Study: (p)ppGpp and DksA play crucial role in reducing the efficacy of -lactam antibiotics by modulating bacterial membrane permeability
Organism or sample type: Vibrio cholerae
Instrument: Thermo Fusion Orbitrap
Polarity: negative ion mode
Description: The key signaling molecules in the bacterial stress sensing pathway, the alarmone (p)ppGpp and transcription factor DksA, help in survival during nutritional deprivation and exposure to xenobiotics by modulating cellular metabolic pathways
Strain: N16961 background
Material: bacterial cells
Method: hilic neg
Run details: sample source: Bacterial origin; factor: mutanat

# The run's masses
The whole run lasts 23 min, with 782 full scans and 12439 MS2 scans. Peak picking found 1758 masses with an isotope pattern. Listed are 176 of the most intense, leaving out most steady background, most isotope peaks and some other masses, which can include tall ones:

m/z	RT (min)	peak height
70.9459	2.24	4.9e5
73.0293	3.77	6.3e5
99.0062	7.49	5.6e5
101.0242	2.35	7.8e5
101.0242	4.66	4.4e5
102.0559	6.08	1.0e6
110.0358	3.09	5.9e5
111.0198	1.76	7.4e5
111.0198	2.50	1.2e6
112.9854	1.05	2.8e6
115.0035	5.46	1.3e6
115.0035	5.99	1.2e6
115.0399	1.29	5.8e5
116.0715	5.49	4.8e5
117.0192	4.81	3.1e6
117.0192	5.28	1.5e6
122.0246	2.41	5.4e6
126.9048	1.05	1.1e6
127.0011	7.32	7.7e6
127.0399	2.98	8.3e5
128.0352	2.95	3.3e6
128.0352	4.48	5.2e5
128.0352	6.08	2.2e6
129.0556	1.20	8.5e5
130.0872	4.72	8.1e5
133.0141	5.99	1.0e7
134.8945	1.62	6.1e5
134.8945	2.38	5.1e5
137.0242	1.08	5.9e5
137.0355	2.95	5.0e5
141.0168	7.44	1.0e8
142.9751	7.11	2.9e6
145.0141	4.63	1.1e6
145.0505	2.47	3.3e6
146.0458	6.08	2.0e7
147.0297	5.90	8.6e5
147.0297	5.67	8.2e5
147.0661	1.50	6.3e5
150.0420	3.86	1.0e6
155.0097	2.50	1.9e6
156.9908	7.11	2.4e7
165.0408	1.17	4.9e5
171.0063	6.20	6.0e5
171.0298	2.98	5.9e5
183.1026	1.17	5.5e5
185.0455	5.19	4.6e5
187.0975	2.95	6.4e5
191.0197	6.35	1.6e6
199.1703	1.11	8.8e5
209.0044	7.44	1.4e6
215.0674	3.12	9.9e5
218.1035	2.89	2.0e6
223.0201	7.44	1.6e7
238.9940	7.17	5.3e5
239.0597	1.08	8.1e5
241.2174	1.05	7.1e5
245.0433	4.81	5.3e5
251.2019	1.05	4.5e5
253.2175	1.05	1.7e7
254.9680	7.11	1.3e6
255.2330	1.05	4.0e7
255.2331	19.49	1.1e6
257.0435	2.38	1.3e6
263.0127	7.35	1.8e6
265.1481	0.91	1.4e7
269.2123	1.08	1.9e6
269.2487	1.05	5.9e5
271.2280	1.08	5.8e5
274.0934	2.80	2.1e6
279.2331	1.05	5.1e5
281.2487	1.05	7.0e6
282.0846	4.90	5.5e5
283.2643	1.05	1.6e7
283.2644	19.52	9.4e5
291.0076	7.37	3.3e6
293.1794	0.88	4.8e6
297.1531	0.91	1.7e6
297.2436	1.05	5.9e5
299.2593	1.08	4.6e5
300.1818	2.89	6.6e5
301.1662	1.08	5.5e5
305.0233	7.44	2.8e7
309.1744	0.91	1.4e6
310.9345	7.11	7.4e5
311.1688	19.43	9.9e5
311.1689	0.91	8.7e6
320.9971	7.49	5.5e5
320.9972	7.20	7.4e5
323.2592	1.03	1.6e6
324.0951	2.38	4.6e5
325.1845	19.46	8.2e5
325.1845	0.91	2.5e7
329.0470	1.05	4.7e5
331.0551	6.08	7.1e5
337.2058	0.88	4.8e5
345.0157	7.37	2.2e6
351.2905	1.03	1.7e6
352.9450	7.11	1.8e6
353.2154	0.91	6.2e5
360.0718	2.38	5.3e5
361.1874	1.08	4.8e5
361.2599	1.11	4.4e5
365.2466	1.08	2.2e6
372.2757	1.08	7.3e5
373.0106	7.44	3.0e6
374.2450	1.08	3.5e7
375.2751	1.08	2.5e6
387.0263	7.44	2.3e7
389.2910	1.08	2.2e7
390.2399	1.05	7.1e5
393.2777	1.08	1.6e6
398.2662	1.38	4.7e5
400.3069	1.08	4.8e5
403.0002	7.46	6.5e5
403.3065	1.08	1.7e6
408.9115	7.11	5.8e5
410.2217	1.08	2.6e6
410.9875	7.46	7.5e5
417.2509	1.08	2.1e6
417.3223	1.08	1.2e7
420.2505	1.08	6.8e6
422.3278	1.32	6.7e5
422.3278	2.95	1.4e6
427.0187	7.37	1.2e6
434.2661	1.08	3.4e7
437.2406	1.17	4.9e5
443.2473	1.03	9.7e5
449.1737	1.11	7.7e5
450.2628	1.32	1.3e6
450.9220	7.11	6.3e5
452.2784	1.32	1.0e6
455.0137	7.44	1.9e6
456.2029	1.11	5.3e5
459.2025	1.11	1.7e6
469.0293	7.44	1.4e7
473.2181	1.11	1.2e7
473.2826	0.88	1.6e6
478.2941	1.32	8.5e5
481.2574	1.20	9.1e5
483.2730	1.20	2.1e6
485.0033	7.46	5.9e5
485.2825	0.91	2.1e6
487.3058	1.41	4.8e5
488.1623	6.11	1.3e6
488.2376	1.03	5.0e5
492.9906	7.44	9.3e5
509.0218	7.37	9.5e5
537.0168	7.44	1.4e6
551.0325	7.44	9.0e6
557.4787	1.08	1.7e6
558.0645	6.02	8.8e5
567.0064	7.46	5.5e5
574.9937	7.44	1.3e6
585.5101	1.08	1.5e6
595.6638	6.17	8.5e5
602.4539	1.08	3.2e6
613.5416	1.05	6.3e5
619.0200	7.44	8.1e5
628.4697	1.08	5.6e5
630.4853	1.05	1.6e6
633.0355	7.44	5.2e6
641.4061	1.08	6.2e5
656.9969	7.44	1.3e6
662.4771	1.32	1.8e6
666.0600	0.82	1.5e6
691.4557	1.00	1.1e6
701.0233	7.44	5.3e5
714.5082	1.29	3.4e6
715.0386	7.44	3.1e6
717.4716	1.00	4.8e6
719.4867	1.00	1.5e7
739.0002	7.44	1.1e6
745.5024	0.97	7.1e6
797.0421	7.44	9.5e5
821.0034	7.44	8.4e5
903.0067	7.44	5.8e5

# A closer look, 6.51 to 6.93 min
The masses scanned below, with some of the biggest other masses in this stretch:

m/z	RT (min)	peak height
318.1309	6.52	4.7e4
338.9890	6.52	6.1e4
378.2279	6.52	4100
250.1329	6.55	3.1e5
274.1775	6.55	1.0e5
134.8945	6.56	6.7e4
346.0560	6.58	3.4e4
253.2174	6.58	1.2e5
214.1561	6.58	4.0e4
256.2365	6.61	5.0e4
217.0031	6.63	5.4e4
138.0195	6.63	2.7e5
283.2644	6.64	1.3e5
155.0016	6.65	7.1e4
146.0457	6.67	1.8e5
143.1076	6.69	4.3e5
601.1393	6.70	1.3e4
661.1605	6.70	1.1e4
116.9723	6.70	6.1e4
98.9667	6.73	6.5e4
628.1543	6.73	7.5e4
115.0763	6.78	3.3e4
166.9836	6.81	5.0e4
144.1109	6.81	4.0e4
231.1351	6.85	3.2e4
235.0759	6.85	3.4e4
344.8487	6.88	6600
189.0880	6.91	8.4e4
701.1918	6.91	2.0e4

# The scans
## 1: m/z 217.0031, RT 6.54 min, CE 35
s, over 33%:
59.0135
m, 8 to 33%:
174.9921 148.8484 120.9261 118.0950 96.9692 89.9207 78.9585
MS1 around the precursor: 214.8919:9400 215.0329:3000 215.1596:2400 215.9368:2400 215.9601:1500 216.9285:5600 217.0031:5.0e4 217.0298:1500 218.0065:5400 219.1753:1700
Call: Likely inorganic or metal-containing ion. This scan alone may not settle the call. Estimated probability 0.78.

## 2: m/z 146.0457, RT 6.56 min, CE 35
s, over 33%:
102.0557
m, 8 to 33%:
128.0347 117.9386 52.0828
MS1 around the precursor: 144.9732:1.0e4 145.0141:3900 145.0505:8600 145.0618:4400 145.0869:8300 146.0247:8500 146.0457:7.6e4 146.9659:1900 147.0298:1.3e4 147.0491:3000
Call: Tentatively glutamic acid, NC(CCC(=O)O)C(=O)O or a related isomer (C5H9NO4, [M-H]-). Estimated probability 0.64. Class: Carboxylic acids and derivatives.
Chance of each structure for C5H9NO4 [M-H]-: glutamic acid, NC(CCC(=O)O)C(=O)O 32%; something else 68%
Assigned peaks: 128.0347 C5H6NO3- (loss of H2O); 102.0557 C4H8NO2- (loss of CO2)

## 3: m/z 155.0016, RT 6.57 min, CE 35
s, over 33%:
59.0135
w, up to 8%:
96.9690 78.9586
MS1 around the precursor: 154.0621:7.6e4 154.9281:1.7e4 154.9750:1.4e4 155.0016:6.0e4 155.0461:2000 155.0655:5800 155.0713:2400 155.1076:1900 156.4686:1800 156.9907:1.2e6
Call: Best ion formula, uncertain: C3H7O5S-. This spectrum alone may not be enough to confirm it. Estimated probability 0.83.
Chance of each structure for C3H8O5S [M-H]-: LLQ, O=S(=O)(O)CC(O)CO 45%; 2,2-dihydroxypropane-1-sulfonic acid, CC(O)(O)CS(=O)(=O)O 3%; something else 52%
Assigned peaks: 59.0135 C2H3O2- (loss of CH4O3S)

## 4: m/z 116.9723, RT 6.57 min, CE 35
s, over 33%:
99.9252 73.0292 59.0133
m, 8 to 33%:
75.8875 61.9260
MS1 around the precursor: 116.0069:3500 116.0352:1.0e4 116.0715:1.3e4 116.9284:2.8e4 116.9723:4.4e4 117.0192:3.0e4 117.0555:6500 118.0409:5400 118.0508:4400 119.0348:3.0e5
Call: No formula scored well. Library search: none. The spectrum may be mixed.

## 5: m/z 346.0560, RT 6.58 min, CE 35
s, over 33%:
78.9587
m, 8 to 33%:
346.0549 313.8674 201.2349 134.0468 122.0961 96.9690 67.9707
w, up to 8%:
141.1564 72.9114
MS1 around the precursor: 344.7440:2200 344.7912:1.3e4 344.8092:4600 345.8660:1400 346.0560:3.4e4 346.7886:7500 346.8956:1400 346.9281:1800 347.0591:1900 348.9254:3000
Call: [M-H]- of C10H14N5O7P, probably adenosine 5'-monophosphate, Nc1ncnc2c1ncn2C1OC(COP(=O)(O)O)C(O)C1O. Estimated probability 0.83. Class: Purine nucleotides.
Chance of each structure for C10H14N5O7P [M-H]-: adenosine 5'-monophosphate, Nc1ncnc2c1ncn2C1OC(COP(=O)(O)O)C(O)C1O 83%; something else 17%
Assigned peaks: 346.0549 C10H13N5O7P- (precursor); 134.0468 C5H4N5- deprotonated adenine; 96.9690 H2O4P- dihydrogen phosphate; 78.9587 O3P- metaphosphate

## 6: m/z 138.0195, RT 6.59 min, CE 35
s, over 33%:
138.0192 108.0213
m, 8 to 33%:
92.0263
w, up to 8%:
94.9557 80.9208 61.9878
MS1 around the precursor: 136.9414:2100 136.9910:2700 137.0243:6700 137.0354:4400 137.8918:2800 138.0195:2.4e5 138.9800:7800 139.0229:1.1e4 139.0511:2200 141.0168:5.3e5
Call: C6H4NO3-; most likely C6H5NO3 as [M-H]-. No structure assigned.

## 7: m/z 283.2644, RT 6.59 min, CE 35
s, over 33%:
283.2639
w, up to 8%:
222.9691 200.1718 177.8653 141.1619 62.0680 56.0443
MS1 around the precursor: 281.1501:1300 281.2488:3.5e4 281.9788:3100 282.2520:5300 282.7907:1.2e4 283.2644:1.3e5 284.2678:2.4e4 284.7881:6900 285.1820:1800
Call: Best ion formula, uncertain: C18H35O2-.

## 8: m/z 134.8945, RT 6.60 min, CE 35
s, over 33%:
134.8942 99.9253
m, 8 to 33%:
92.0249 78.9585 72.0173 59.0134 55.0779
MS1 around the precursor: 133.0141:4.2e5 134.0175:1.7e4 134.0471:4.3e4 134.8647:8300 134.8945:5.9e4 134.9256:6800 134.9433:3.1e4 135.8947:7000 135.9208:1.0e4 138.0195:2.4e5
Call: Likely inorganic or metal-containing ion. This scan alone may not settle the call. Estimated probability 0.78. The spectrum may be mixed.

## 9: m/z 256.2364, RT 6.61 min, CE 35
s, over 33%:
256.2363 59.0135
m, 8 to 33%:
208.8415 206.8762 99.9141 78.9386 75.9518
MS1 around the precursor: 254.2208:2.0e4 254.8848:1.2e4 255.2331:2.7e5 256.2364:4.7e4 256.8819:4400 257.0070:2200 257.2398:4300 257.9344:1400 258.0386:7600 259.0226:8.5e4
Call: C16H31O2-; most likely C16H32O2 as [M-H]-. No structure assigned. What was isolated is the M+1 isotope of that ion. Estimated probability 0.89.

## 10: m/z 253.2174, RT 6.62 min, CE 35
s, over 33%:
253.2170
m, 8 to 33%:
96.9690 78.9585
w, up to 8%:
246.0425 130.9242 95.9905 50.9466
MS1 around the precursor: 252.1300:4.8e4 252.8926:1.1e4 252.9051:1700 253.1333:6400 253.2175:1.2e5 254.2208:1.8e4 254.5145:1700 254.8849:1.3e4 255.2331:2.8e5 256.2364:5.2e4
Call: Best ion formula, uncertain: C16H29O2-.

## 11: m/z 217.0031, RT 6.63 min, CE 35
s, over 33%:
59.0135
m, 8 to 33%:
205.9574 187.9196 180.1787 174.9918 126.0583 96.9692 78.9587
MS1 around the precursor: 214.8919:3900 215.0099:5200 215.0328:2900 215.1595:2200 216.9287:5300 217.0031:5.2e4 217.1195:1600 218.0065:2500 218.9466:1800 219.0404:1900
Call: Likely inorganic or metal-containing ion. This scan alone may not settle the call. Estimated probability 0.78.

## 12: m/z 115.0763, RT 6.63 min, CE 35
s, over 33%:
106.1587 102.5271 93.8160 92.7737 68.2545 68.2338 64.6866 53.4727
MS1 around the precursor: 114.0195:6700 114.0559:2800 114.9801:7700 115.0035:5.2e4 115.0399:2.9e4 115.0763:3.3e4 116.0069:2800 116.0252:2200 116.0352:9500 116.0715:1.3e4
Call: Best ion formula, uncertain: C6H11O2-. This scan alone may not settle the call. Much of the strong signal is not assigned to this ion. The spectrum may be mixed.

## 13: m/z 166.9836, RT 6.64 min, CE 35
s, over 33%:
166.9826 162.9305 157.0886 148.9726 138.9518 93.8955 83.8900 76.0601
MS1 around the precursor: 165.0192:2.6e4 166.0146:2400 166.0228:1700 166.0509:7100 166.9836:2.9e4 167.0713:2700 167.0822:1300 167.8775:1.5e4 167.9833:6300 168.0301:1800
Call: Likely inorganic or metal-containing ion. Estimated probability 0.65.

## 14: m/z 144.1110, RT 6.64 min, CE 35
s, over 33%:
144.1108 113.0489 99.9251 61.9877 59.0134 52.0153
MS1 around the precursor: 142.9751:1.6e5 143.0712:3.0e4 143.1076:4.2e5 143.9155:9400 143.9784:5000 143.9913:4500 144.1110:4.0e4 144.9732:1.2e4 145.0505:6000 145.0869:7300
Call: Best ion formula, uncertain: C8H15O2-. What was isolated is the M+1 isotope of that ion.

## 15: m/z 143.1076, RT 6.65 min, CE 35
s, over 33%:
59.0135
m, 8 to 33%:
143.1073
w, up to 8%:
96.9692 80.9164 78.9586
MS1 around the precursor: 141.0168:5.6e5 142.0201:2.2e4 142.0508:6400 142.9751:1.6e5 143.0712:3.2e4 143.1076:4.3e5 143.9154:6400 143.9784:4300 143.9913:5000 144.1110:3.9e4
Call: C8H15O2-; most likely C8H16O2 as [M-H]-. No structure assigned. Estimated probability 0.84.
Chance of each structure for C8H16O2 [M-H]-: octanoate, CCCCCCCC(=O)O 9%; Hexyl acetate, CCCCCCOC(C)=O 6%; 3,3-dimethylhexanoic acid, CCCC(C)(C)CC(=O)O 3%; oct-4-ene-1,2-diol, CCCC=CCC(O)CO 3%; 3,5-dimethylhexanoic acid, CC(C)CC(C)CC(=O)O 3%; something else 76%
Assigned peaks: 143.1073 C8H15O2- (precursor); 59.0135 C2H3O2- (loss of C6H12)

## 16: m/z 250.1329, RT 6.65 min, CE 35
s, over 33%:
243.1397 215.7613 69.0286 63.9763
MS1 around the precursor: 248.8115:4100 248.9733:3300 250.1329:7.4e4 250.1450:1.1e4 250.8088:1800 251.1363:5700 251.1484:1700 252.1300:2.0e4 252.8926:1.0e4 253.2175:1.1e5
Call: Best ion formula, uncertain: C10H21ClN3O2-. Another ion of the same compound would help confirm this. Much of the strong signal is not assigned to this ion.

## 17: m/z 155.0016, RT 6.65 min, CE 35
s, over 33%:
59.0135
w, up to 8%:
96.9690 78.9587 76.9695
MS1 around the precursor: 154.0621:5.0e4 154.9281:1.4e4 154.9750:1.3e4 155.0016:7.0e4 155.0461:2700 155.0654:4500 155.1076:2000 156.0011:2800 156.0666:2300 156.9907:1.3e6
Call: Best ion formula, uncertain: C3H7O5S-. This spectrum alone may not be enough to confirm it. Estimated probability 0.79.
Chance of each structure for C3H8O5S [M-H]-: LLQ, O=S(=O)(O)CC(O)CO 45%; 2,2-dihydroxypropane-1-sulfonic acid, CC(O)(O)CS(=O)(=O)O 3%; something else 52%
Assigned peaks: 59.0135 C2H3O2- (loss of CH4O3S)

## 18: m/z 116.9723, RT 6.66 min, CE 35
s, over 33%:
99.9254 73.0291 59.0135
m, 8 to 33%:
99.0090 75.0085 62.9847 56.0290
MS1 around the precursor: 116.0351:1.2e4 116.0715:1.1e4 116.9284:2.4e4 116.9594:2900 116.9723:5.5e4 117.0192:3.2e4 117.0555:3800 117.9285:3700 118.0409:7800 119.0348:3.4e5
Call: No formula scored well. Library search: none. The spectrum may be mixed.

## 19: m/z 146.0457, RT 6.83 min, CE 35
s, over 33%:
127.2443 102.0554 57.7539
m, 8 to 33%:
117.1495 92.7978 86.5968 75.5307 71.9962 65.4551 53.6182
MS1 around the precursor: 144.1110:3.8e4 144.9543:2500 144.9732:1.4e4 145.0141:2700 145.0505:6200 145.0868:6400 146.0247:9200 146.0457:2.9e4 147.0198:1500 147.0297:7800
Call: C5H8NO4-; most likely C5H9NO4 as [M-H]-. No structure assigned. Much of the strong signal is not assigned to this ion.

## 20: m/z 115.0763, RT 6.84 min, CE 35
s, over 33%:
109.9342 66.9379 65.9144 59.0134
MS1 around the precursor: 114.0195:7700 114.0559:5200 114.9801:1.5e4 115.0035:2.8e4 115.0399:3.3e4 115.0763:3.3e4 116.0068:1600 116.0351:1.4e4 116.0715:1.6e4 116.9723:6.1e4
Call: Best ion formula, uncertain: C6H11O2-. Much of the strong signal is not assigned to this ion. The spectrum may be mixed.

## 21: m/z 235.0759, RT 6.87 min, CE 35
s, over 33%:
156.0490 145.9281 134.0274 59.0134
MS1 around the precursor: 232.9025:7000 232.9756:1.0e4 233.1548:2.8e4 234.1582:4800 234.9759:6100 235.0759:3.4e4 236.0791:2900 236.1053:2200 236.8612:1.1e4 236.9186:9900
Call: Ion formula C8H15N2O4S-; adduct and structure open. Estimated probability 0.94.
Chance of each structure for C8H16N2O4S [M-H]-: homolanthionine, NC(CCSCCC(N)C(=O)O)C(=O)O 29%; CC(SC(C)C(N)C(=O)O)C(N)C(=O)O 5%; NC(CCSCCNCC(=O)O)C(=O)O 4%; something else 62%
Assigned peaks: 156.0490 C7H10NOS- (loss of CH5NO3); 134.0274 C4H8NO2S-; 59.0134 C2H3O2-

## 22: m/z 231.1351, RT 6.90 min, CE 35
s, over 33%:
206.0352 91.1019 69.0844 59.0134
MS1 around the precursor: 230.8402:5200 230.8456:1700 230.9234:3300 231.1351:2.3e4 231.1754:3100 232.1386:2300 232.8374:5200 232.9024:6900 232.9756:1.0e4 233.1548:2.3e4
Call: Ion formula C10H19N2O4-; adduct and structure open. Much of the strong signal is not assigned to this ion.

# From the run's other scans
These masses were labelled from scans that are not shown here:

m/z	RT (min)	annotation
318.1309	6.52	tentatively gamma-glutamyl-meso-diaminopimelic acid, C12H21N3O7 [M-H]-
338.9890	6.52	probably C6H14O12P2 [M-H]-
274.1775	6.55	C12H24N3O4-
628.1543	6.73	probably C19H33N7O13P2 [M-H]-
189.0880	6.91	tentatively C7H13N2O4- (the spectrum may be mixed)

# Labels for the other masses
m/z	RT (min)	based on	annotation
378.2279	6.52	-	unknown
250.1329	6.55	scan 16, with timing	probably [M+Cl]- of the molecule that gives 274.1775 (C10H21N3O2)
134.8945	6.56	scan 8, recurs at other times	probably an inorganic or metal-containing ion (perhaps background, or a peak's tail)
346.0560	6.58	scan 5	likely adenosine 5'-monophosphate, C10H14N5O7P [M-H]-
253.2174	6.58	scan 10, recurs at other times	tentatively C16H29O2- (perhaps background, or a peak's tail)
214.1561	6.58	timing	probably [M-H]- of the molecule that gives 274.1775 (C10H21N3O2)
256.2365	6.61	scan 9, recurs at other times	perhaps an isotope peak of C16H31O2- (perhaps background, or a peak's tail)
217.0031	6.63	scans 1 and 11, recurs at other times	probably an inorganic or metal-containing ion (perhaps background, or a peak's tail)
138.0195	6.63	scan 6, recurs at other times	probably C6H5NO3 [M-H]- (perhaps background, or a peak's tail)
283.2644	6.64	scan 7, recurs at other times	tentatively C18H35O2- (perhaps background, or a peak's tail)
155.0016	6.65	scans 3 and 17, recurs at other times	tentatively C3H7O5S- (perhaps background, or a peak's tail)
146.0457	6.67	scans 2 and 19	tentatively glutamic acid or an isomer, C5H9NO4 [M-H]-
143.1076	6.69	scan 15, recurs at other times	probably C8H16O2 [M-H]- (perhaps background, or a peak's tail)
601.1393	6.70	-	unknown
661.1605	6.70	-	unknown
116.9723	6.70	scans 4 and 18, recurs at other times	unknown (perhaps background, or a peak's tail)
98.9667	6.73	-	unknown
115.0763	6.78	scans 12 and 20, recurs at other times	tentatively C6H11O2- (the spectrum may be mixed) (perhaps background, or a peak's tail)
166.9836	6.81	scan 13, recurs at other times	probably an inorganic or metal-containing ion (perhaps background, or a peak's tail)
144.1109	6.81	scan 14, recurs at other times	perhaps an isotope peak of C8H15O2- (perhaps background, or a peak's tail)
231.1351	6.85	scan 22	probably C10H19N2O4- (the spectrum may be mixed)
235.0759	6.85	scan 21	C8H15N2O4S-
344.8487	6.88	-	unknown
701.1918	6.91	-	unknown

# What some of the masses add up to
- At 6.55 min, 3 masses probably come from one molecule, C10H21N3O2: 274.1775 [M+CH3COO]-, 214.1561 [M-H]- and 250.1329 [M+Cl]-.